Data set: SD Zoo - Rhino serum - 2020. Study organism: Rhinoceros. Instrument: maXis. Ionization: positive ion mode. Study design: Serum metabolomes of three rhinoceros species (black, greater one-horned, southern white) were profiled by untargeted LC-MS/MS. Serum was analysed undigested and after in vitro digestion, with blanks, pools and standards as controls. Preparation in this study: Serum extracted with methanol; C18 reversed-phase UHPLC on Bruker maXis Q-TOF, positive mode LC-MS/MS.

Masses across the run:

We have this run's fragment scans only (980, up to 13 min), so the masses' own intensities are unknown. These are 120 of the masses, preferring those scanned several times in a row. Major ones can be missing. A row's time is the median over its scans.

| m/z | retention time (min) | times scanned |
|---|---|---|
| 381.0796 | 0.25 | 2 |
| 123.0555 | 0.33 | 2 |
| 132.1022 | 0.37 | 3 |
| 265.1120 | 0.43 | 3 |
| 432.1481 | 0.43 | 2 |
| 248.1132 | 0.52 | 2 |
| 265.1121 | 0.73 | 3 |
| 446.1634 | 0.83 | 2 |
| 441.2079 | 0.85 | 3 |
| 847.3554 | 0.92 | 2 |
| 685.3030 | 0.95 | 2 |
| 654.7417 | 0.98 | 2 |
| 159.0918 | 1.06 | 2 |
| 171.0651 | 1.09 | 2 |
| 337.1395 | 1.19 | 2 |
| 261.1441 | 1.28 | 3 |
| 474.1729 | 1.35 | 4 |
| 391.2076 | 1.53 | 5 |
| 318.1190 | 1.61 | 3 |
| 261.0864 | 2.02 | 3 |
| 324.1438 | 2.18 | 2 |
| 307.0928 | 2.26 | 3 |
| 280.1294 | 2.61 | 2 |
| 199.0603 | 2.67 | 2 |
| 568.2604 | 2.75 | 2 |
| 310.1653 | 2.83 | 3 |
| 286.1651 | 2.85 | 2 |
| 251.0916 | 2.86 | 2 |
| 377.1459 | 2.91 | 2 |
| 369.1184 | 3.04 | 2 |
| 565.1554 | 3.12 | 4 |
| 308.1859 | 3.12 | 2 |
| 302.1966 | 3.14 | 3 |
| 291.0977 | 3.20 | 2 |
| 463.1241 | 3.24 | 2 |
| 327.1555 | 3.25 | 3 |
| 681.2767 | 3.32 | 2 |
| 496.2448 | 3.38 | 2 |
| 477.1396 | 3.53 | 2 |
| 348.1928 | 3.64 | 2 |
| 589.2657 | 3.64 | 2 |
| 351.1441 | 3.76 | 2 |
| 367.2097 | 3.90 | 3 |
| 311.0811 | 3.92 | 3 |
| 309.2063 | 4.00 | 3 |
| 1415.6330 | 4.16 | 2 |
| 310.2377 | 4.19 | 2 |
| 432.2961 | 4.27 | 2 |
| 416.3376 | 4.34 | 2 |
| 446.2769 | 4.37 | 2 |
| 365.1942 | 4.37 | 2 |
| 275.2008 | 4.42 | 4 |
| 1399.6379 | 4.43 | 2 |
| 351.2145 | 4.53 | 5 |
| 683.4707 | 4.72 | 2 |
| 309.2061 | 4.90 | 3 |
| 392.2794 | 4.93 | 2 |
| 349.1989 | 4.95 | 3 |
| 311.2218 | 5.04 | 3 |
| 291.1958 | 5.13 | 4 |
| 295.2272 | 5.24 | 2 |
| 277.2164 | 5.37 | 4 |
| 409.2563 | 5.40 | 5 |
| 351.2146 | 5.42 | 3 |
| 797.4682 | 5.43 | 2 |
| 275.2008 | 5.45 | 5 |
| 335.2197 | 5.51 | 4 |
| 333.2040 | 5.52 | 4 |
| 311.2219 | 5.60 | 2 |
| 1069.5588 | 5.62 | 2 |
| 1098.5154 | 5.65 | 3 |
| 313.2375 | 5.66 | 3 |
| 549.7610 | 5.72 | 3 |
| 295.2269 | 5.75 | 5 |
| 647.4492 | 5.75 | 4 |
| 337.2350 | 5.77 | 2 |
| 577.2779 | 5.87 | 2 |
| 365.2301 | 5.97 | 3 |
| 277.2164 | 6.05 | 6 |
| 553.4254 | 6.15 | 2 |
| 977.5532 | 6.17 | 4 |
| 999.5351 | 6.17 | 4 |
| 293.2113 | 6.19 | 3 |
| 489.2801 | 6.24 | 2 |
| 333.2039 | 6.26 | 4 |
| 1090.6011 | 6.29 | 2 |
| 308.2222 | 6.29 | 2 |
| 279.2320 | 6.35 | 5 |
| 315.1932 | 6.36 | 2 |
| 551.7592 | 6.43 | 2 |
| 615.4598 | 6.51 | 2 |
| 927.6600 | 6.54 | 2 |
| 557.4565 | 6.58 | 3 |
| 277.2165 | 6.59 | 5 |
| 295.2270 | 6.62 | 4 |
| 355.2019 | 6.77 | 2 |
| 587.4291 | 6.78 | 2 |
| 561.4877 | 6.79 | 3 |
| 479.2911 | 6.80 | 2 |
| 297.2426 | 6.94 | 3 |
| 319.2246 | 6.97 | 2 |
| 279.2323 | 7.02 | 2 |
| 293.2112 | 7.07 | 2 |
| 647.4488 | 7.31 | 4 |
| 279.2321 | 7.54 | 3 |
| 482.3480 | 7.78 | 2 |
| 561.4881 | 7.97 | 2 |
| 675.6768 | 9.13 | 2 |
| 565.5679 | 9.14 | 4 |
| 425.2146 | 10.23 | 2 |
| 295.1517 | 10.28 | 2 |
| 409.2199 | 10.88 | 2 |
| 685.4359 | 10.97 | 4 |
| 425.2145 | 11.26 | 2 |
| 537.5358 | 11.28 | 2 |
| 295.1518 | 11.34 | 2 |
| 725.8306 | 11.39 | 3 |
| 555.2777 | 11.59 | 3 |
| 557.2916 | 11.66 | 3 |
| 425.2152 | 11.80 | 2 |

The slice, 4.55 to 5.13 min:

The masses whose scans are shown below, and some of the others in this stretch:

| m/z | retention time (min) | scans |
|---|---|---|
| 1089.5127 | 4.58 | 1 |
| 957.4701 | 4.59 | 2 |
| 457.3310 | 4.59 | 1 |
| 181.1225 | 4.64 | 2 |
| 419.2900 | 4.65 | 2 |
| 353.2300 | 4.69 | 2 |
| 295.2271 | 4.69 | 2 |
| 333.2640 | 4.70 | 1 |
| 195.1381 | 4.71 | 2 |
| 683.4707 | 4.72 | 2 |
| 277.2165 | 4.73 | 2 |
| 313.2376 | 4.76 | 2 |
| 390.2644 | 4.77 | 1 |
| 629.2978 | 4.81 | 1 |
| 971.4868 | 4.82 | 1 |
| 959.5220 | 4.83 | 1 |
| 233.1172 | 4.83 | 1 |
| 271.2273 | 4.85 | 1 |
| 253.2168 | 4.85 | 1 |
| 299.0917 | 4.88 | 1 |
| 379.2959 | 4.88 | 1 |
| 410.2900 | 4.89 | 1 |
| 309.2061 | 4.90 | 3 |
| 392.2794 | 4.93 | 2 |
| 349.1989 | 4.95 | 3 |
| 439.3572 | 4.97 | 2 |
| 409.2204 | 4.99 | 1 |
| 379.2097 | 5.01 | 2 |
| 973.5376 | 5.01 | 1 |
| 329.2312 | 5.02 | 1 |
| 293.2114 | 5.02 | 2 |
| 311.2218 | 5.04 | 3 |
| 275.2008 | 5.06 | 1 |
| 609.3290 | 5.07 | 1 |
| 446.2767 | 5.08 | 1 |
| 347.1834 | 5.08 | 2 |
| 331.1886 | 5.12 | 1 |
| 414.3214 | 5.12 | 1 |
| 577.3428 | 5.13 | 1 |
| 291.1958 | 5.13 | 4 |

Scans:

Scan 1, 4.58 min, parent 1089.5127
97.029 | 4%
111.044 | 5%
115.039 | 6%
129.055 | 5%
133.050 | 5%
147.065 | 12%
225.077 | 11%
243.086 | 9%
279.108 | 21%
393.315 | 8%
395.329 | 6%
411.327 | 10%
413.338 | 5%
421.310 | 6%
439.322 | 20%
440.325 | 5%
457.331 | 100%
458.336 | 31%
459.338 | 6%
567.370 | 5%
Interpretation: [M+H]+ of C52H80O24; probably 3-GluA-28-Xyl(1-4)Rha(1-2)Ara Medicagenic acid (NMR), CC1OC(OC2C(OC(=O)C34CCC(C)(C)CC3C3=CCC5C6(C)CC(O)C(OC7OC(C(=O)O)C(O)C(O)C7O)C(C)(C(=O)O)C6CCC5(C)C3(C)CC4)OCC(O)C2O)C(O)C(O)C1OC1OCC(O)C(O)C1O or a near isomer.

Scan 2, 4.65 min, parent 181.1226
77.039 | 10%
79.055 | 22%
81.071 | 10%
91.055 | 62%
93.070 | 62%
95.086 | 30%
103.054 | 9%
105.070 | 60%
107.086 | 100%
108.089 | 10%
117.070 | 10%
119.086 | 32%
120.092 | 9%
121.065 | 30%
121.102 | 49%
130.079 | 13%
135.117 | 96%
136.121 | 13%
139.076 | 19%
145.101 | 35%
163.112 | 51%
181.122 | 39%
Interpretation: Likely formula C11H16O2 ([M+H]+, ion C11H17O2+).
Chance of each structure for C11H16O2 [M+H]+:
- Dihydroactinidiolide, CC1(C)CCCC2(C)OC(=O)C=C12 0.14
- not listed 0.86
Assigned peaks:
- 77.039 C6H5+
- 79.055 C6H7+
- 81.071 C6H9+
- 91.055 C7H7+ (loss of C4H10O2)
- 93.070 C7H9+ (loss of C4H8O2)
- 95.086 C7H11+ (loss of C4H6O2)
- 103.054 C8H7+
- 105.070 C8H9+ (loss of C3H8O2)
- 107.086 C8H11+ (loss of C3H6O2)
- 117.070 C9H9+
- 119.086 C9H11+ (loss of C2H6O2)
- 121.065 C8H9O+ (loss of C3H8O)
- 121.102 C9H13+ (loss of C2H4O2)
- 130.079 C10H10+•
- 135.117 C10H15+ (loss of CH2O2)
- 139.076 C8H11O2+ (loss of C3H6)
- 145.101 C11H13+ (loss of 2 H2O)
- 163.112 C11H15O+ (loss of H2O)
- 181.122 C11H17O2+ (precursor)

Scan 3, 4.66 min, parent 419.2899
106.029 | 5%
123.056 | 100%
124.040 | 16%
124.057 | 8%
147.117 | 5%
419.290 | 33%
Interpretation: Candidate ion formulas, none certain: C24H39N2O4+, score 0.70. Under C24H39N2O4+: peaks explained: 147.117 C11H15+, 124.040 C6H6NO2+, 123.056 C6H7N2O+, 106.029 C6H4NO+.

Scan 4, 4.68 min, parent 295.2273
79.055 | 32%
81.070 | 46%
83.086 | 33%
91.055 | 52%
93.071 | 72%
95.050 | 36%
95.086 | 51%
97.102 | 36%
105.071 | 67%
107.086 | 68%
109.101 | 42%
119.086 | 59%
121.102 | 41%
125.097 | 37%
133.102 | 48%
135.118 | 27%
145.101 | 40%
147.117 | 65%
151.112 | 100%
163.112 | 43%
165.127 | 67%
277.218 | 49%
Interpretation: Tentatively the lipid FA 18:3;O (C18H30O3, [M+H]+).
Assigned peaks:
- 79.055 C6H7+
- 81.070 C6H9+
- 83.086 C6H11+
- 91.055 C7H7+
- 93.071 C7H9+
- 95.050 C6H7O+
- 95.086 C7H11+
- 97.102 C7H13+
- 105.071 C8H9+
- 107.086 C8H11+
- 109.101 C8H13+
- 119.086 C9H11+
- 121.102 C9H13+
- 125.097 C8H13O+
- 133.102 C10H13+
- 135.118 C10H15+
- 147.117 C11H15+
- 151.112 C10H15O+
- 163.112 C11H15O+

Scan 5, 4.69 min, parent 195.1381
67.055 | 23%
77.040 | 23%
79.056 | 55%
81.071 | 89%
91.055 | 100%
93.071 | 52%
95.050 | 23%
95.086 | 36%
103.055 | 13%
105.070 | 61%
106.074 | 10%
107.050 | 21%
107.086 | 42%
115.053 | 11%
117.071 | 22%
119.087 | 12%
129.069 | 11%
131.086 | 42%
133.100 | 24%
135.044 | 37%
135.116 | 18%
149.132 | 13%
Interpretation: Ion formula C12H19O2+; adduct and structure open.
Assigned peaks:
- 67.055 C5H7+
- 77.040 C6H5+
- 81.071 C6H9+
- 91.055 C7H7+
- 93.071 C7H9+
- 95.050 C6H7O+
- 95.086 C7H11+
- 103.055 C8H7+
- 105.070 C8H9+ (loss of C4H10O2)
- 107.050 C7H7O+ (loss of C5H12O)
- 107.086 C8H11+ (loss of C4H8O2)
- 117.071 C9H9+
- 119.087 C9H11+ (loss of C3H8O2)
- 131.086 C10H11+
- 149.132 C11H17+ (loss of CH2O2)

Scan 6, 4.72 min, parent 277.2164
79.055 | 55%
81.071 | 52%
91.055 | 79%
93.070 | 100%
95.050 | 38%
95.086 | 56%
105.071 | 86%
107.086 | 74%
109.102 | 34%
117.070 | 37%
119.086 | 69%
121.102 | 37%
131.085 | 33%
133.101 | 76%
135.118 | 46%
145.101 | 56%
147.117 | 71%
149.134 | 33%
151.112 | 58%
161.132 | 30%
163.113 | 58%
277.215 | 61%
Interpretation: Elutes with scan 4, and the two masses fit one molecule, C18H30O3, as [M+H]+ there and [M+H-H2O]+ here. Without that clue: Low-mass fragments fit 163.113 C11H15O+, 151.112 C10H15O+, 147.117 C11H15+, 133.101 C10H13+, 131.085 C10H11+, 121.102 C9H13+, 119.086 C9H11+, 117.070 C9H9+, 109.102 C8H13+, 107.086 C8H11+, 95.086 C7H11+, 95.050 C6H7O+, 93.070 C7H9+, 91.055 C7H7+, 81.071 C6H9+, 79.055 C6H7+. Often a marker: 91.055 (benzyl or tropylium); isomers are possible.

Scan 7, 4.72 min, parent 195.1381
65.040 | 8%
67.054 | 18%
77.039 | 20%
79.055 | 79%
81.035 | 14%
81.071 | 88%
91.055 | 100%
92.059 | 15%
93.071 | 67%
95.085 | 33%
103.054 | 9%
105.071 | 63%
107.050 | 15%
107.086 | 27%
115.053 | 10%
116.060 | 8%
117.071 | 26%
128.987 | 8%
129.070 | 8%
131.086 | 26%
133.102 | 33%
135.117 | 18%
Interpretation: Ion formula C12H19O2+; adduct and structure open.
Assigned peaks:
- 67.054 C5H7+
- 77.039 C6H5+
- 79.055 C6H7+
- 81.071 C6H9+
- 91.055 C7H7+
- 93.071 C7H9+
- 95.085 C7H11+
- 103.054 C8H7+
- 105.071 C8H9+ (loss of C4H10O2)
- 107.050 C7H7O+ (loss of C5H12O)
- 107.086 C8H11+ (loss of C4H8O2)
- 129.070 C10H9+
- 131.086 C10H11+
- 133.102 C10H13+ (loss of C2H6O2)
- 135.117 C10H15+ (loss of C2H4O2)

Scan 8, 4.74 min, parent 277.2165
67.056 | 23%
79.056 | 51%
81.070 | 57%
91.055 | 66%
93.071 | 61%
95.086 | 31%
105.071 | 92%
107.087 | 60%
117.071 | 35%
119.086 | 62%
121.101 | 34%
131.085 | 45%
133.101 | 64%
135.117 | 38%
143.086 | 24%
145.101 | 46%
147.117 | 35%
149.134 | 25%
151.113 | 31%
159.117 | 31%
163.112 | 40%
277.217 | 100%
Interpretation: Comes out with scan 4, and the two masses fit one molecule, C18H30O3, as [M+H]+ there and [M+H-H2O]+ here. That would make the ion C18H29O2+.
Assigned peaks:
- 81.070 C6H9+
- 91.055 C7H7+
- 93.071 C7H9+
- 95.086 C7H11+
- 105.071 C8H9+
- 117.071 C9H9+
- 119.086 C9H11+
- 121.101 C9H13+
- 131.085 C10H11+
- 133.101 C10H13+
- 135.117 C10H15+
- 143.086 C11H11+
- 145.101 C11H13+
- 147.117 C11H15+
- 149.134 C11H17+
- 151.113 C10H15O+
- 159.117 C12H15+
- 163.112 C11H15O+
- 277.217 C18H29O2+ (precursor)

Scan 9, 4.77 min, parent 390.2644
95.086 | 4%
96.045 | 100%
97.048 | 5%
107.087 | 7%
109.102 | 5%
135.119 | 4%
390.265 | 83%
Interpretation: Ion formula C23H36NO4+; adduct and structure open.
Assigned peaks:
- 95.086 C7H11+
- 96.045 C5H6NO+
- 107.087 C8H11+
- 109.102 C8H13+
- 390.265 C23H36NO4+ (precursor)

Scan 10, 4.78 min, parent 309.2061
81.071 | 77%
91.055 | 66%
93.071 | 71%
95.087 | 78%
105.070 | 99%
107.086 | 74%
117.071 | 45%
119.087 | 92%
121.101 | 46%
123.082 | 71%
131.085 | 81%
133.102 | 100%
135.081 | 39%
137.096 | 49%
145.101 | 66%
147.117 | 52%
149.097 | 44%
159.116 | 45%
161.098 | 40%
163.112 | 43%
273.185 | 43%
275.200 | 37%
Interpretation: Ion formula C18H29O4+; adduct and structure open.
Assigned peaks:
- 81.071 C6H9+
- 91.055 C7H7+
- 95.087 C7H11+
- 105.070 C8H9+
- 107.086 C8H11+
- 117.071 C9H9+
- 119.087 C9H11+
- 121.101 C9H13+
- 123.082 C8H11O+
- 131.085 C10H11+
- 133.102 C10H13+
- 135.081 C9H11O+
- 137.096 C9H13O+
- 145.101 C11H13+
- 147.117 C11H15+
- 149.097 C10H13O+
- 159.116 C12H15+
- 161.098 C11H13O+
- 163.112 C11H15O+
- 273.185 C18H25O2+ (loss of 2 H2O)

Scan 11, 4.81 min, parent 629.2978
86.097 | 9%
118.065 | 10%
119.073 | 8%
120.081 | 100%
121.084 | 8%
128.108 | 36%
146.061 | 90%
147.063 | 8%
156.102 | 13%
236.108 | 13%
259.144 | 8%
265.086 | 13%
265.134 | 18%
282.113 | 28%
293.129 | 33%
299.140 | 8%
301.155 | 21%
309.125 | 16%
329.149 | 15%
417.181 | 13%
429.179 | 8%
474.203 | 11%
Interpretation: Low-mass fragments fit 156.102 C8H14NO2+, 128.108 C7H14NO+, 120.081 C8H10N+, 118.065 C8H8N+, 86.097 C5H12N+. Often a marker: 120.081 (phenylalanine immonium); isomers are possible.

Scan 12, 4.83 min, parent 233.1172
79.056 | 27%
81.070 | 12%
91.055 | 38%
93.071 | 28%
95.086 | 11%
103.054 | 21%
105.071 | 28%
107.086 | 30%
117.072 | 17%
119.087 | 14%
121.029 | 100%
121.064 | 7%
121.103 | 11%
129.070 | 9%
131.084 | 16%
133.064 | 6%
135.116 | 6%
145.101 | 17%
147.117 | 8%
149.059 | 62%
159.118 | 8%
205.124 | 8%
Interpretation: Ion formula C14H17O3+; adduct and structure open.
Chance of each structure for C14H16O3 [M+H]+:
- fraxinellone, CC1=C2C(=O)OC(c3ccoc3)C2(C)CCC1 0.15
- not listed 0.85
Assigned peaks:
- 81.070 C6H9+
- 91.055 C7H7+
- 93.071 C7H9+
- 95.086 C7H11+
- 103.054 C8H7+
- 107.086 C8H11+
- 121.029 C7H5O2+
- 129.070 C10H9+
- 133.064 C9H9O+
- 145.101 C11H13+ (loss of C3H4O3)
- 147.117 C11H15+ (loss of C3H2O3)
- 149.059 C9H9O2+ (loss of C5H8O)
- 159.118 C12H15+ (loss of C2H2O3)
- 205.124 C13H17O2+ (loss of CO)

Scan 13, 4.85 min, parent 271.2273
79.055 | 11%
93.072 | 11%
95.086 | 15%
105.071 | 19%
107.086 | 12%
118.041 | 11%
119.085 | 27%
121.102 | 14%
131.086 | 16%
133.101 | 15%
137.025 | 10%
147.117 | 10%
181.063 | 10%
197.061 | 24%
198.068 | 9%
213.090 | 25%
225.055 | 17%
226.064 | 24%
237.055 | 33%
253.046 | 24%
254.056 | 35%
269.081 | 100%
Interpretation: Tentative composition C16H31O3+. Another ion of the same compound would help confirm this. Some main peaks are unassigned, so the spectrum may be mixed.

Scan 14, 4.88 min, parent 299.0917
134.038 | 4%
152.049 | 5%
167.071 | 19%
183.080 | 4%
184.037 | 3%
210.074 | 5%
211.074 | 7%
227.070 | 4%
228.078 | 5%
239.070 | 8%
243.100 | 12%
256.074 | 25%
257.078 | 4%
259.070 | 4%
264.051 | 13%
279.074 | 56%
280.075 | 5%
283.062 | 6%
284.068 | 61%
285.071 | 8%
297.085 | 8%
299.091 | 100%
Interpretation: Likely formula C17H14O5 ([M+H]+, ion C17H15O5+).

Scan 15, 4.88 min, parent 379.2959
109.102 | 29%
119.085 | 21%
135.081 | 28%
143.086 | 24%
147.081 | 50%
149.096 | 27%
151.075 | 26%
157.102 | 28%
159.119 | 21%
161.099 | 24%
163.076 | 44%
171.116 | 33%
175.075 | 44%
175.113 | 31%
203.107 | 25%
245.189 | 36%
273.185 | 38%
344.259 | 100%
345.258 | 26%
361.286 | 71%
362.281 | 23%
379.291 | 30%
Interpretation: Tentative composition C22H39N2O3+.
Assigned peaks:
- 109.102 C8H13+
- 119.085 C9H11+
- 135.081 C9H11O+
- 143.086 C11H11+
- 147.081 C10H11O+
- 149.096 C10H13O+
- 151.075 C9H11O2+
- 157.102 C12H13+
- 163.076 C10H11O2+
- 175.075 C11H11O2+
- 175.113 C12H15O+
- 203.107 C13H15O2+
- 344.259 C22H34NO2+ (loss of H2O + NH3)
- 361.286 C22H37N2O2+ (loss of H2O)

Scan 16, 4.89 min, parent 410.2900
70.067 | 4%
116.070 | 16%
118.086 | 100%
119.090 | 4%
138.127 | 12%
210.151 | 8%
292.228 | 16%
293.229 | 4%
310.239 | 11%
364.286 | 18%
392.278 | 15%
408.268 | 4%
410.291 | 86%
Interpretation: Likely formula C23H39NO5 ([M+H]+, ion C23H40NO5+). Likely class: Carboxylic acids and derivatives.
Assigned peaks:
- 116.070 C5H10NO2+
- 118.086 C5H12NO2+
- 138.127 C9H16N+
- 292.228 C18H30NO2+
- 310.239 C18H32NO3+
- 364.286 C22H38NO3+ (loss of CH2O2)
- 410.291 C23H40NO5+ (precursor)

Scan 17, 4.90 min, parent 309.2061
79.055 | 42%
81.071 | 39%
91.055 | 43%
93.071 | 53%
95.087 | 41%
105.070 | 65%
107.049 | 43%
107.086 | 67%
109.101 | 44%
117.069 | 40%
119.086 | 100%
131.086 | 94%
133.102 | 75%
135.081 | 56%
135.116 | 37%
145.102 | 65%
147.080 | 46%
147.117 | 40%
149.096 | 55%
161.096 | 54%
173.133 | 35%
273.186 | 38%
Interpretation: Ion formula C18H29O4+; adduct and structure open.
Assigned peaks:
- 79.055 C6H7+
- 91.055 C7H7+
- 93.071 C7H9+
- 105.070 C8H9+
- 107.049 C7H7O+
- 107.086 C8H11+
- 109.101 C8H13+
- 119.086 C9H11+
- 131.086 C10H11+
- 133.102 C10H13+
- 135.081 C9H11O+
- 135.116 C10H15+
- 145.102 C11H13+
- 147.080 C10H11O+
- 147.117 C11H15+
- 149.096 C10H13O+
- 161.096 C11H13O+
- 173.133 C13H17+
- 273.186 C18H25O2+ (loss of 2 H2O)

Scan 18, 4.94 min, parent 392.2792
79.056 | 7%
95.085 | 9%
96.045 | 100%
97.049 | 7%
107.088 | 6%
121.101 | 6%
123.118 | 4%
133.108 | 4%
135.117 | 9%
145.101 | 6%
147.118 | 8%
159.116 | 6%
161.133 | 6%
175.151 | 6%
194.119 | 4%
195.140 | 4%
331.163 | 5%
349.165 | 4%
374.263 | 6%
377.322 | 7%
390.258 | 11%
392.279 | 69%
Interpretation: Tentative composition C23H38NO4+.
Assigned peaks:
- 95.085 C7H11+
- 96.045 C5H6NO+
- 121.101 C9H13+
- 123.118 C9H15+
- 135.117 C10H15+
- 145.101 C11H13+
- 147.118 C11H15+
- 161.133 C12H17+
- 194.119 C11H16NO2+
- 392.279 C23H38NO4+ (precursor)

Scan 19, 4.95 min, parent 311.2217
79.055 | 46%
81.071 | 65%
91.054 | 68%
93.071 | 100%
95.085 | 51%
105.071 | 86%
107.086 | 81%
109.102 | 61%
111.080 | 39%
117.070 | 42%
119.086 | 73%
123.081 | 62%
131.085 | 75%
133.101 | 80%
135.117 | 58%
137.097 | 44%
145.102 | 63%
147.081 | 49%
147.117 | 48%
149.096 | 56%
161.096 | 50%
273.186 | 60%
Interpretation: Likely formula C18H30O4 ([M+H]+, ion C18H31O4+).
Assigned peaks:
- 79.055 C6H7+
- 81.071 C6H9+
- 91.054 C7H7+
- 93.071 C7H9+
- 95.085 C7H11+
- 105.071 C8H9+
- 107.086 C8H11+
- 109.102 C8H13+
- 117.070 C9H9+
- 119.086 C9H11+
- 123.081 C8H11O+
- 131.085 C10H11+
- 133.101 C10H13+
- 135.117 C10H15+
- 137.097 C9H13O+
- 145.102 C11H13+
- 147.081 C10H11O+
- 147.117 C11H15+
- 149.096 C10H13O+
- 161.096 C11H13O+

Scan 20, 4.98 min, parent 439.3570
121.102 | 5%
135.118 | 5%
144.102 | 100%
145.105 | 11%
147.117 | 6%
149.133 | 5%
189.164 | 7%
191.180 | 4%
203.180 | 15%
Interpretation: Tentative composition C30H47O2+. Some main peaks are unassigned, so the spectrum may be mixed.

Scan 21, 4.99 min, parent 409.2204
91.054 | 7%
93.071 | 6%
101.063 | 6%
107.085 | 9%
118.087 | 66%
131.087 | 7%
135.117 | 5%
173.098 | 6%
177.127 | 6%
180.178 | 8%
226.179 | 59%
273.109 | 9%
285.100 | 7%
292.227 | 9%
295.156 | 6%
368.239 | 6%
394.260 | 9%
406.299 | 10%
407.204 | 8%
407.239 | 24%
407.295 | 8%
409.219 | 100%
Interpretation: Low-mass fragments fit 135.117 C10H15+, 118.087 C5H12NO2+, 107.085 C8H11+.

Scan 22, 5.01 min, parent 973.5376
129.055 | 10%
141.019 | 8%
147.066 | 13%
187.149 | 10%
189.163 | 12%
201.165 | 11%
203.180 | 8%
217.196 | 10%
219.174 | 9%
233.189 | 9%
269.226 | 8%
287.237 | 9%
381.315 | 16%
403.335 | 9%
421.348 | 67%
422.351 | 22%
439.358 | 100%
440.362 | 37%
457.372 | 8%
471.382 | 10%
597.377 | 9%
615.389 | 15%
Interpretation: Likely formula C49H80O19 ([M+H]+, ion C49H81O19+). Likely class: Organooxygen compounds.
Assigned peaks:
- 129.055 C6H9O3+
- 141.019 C6H5O4+
- 147.066 C6H11O4+
- 187.149 C14H19+
- 189.163 C14H21+
- 201.165 C15H21+
- 203.180 C15H23+
- 217.196 C16H25+
- 219.174 C15H23O+
- 269.226 C20H29+
- 287.237 C20H31O+
- 421.348 C30H45O+
- 439.358 C30H47O2+
- 615.389 C36H55O8+

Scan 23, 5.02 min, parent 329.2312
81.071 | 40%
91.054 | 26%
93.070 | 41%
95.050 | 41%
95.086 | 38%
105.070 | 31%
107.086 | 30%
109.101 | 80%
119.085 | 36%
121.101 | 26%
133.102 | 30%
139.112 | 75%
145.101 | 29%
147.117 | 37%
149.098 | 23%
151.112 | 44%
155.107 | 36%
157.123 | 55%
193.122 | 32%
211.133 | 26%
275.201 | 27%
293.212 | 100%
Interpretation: Ion formula C18H33O5+; adduct and structure open.
Assigned peaks:
- 81.071 C6H9+
- 91.054 C7H7+
- 93.070 C7H9+
- 95.050 C6H7O+
- 95.086 C7H11+
- 105.070 C8H9+
- 107.086 C8H11+
- 109.101 C8H13+
- 119.085 C9H11+
- 121.101 C9H13+
- 133.102 C10H13+
- 139.112 C9H15O+
- 145.101 C11H13+
- 147.117 C11H15+
- 151.112 C10H15O+
- 155.107 C9H15O2+
- 157.123 C9H17O2+
- 211.133 C12H19O3+
- 275.201 C18H27O2+ (loss of 3 H2O)
- 293.212 C18H29O3+ (loss of 2 H2O)

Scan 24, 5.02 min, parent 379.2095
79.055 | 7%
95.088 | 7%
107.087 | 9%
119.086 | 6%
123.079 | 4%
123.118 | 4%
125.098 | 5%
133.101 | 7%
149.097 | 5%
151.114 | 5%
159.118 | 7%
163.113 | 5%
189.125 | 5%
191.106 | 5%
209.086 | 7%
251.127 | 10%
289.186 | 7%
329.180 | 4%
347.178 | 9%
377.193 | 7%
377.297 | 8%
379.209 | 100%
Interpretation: Tentative composition C19H32NaO6+.

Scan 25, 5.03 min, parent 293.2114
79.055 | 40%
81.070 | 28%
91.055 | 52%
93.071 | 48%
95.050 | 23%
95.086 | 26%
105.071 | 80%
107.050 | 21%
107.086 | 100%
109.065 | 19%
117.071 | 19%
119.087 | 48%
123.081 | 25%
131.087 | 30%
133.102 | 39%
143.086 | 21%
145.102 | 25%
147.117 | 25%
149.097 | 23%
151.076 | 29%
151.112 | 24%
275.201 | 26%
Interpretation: Appears at about the same time as scan 19, and together they fit one molecule, C18H30O4, as [M+H]+ there and [M+H-H2O]+ here. That would make the ion C18H29O3+.
Assigned peaks:
- 79.055 C6H7+
- 81.070 C6H9+
- 91.055 C7H7+
- 93.071 C7H9+
- 95.050 C6H7O+
- 95.086 C7H11+
- 105.071 C8H9+
- 107.050 C7H7O+
- 107.086 C8H11+
- 109.065 C7H9O+
- 117.071 C9H9+
- 119.087 C9H11+
- 123.081 C8H11O+
- 131.087 C10H11+
- 133.102 C10H13+
- 143.086 C11H11+
- 145.102 C11H13+
- 147.117 C11H15+
- 149.097 C10H13O+
- 151.076 C9H11O2+
- 151.112 C10H15O+
- 275.201 C18H27O2+ (loss of H2O)

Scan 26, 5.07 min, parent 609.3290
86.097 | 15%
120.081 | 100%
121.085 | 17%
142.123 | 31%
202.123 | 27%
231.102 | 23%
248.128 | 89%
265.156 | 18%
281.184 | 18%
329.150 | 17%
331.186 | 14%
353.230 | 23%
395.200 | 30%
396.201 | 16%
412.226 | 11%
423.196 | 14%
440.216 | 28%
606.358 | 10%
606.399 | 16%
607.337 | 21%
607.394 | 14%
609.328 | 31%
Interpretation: Low-mass fragments fit 142.123 C8H16NO+, 120.081 C8H10N+. Often a marker: 120.081 (phenylalanine immonium); isomers are possible.

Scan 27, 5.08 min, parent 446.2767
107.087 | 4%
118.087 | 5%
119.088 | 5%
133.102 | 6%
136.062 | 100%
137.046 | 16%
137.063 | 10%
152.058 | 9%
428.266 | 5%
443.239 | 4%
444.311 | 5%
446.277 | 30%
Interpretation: Low-mass fragments fit 137.046 C5H5N4O+, 136.062 C5H6N5+, 118.087 C5H12NO2+. Often a marker: 136.062 (protonated adenine); isomers are possible. Candidate ion formulas, none certain: C23H36N5O4+, score 0.22.

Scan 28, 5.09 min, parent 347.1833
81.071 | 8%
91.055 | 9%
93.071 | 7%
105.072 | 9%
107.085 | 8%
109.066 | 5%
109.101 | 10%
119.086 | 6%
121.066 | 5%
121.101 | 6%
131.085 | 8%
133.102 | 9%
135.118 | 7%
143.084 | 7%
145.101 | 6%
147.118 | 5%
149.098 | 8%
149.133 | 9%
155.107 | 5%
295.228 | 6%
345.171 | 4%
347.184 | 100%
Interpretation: Tentative composition C18H28NaO5+.
Assigned peaks:
- 91.055 C7H7+
- 93.071 C7H9+
- 107.085 C8H11+
- 109.066 C7H9O+
- 109.101 C8H13+
- 119.086 C9H11+
- 121.066 C8H9O+
- 121.101 C9H13+
- 131.085 C10H11+
- 133.102 C10H13+
- 135.118 C10H15+
- 147.118 C11H15+
- 149.133 C11H17+
- 155.107 C9H15O2+
- 347.184 C18H28NaO5+ (precursor)

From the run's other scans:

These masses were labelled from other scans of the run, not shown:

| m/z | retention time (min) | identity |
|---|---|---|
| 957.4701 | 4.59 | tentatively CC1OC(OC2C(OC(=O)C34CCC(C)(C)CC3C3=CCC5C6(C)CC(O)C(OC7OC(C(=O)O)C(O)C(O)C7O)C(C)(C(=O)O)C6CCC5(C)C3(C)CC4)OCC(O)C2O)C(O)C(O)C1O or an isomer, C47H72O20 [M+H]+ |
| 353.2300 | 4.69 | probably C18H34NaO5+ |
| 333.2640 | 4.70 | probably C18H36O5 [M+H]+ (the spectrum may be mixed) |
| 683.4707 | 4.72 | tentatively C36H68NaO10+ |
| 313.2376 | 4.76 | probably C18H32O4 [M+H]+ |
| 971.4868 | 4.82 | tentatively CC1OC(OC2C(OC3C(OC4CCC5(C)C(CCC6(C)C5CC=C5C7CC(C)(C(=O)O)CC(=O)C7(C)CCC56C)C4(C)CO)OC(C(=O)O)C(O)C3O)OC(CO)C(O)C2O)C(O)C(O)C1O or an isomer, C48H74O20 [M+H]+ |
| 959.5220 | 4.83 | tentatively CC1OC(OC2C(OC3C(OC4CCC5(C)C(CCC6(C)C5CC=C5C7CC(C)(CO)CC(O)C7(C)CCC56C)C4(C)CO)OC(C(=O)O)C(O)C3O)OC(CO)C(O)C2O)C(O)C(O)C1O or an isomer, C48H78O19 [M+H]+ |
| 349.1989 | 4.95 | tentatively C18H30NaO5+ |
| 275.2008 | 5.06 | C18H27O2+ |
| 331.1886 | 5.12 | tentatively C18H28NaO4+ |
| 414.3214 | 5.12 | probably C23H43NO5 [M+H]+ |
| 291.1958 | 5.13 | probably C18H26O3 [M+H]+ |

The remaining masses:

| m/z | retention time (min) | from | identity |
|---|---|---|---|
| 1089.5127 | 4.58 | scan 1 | likely 3-GluA-28-Xyl(1-4)Rha(1-2)Ara Medicagenic acid (NMR) or an isomer, C52H80O24 [M+H]+ |
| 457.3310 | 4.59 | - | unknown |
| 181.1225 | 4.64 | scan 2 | probably C11H16O2 [M+H]+ |
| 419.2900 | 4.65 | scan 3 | unknown |
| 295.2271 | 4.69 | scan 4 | tentatively FA 18:3;O, C18H30O3 [M+H]+ |
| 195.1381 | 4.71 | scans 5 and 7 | C12H19O2+ |
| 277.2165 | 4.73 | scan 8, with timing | probably [M+H-H2O]+ of the molecule that gives 295.2271 (tentatively FA 18:3;O) |
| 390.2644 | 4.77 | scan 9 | C23H36NO4+ |
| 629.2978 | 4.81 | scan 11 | unknown |
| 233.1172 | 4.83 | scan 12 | C14H17O3+ |
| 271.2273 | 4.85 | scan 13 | tentatively C16H31O3+ (the spectrum may be mixed) |
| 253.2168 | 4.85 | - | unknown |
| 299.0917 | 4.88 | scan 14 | probably C17H14O5 [M+H]+ |
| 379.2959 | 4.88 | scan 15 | tentatively C22H39N2O3+ |
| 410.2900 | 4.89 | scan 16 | probably C23H39NO5 [M+H]+ |
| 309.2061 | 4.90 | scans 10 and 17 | C18H29O4+ |
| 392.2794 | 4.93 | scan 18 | tentatively C23H38NO4+ |
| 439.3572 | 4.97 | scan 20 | tentatively C30H47O2+ (the spectrum may be mixed) |
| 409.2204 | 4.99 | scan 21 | unknown |
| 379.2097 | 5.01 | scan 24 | tentatively C19H32NaO6+ |
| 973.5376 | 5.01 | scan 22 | probably C49H80O19 [M+H]+ |
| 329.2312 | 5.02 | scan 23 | C18H33O5+ |
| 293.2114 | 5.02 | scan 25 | C18H29O3+ |
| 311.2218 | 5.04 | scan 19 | probably C18H30O4 [M+H]+ |
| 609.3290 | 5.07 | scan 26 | unknown |
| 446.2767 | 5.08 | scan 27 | unknown |
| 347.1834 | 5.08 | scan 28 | tentatively C18H28NaO5+ |
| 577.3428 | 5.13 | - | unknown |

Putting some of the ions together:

- At 4.69 min, 2 masses probably come from one molecule, tentatively FA 18:3;O (C18H30O3): 295.2271 [M+H]+ and 277.2165 [M+H-H2O]+.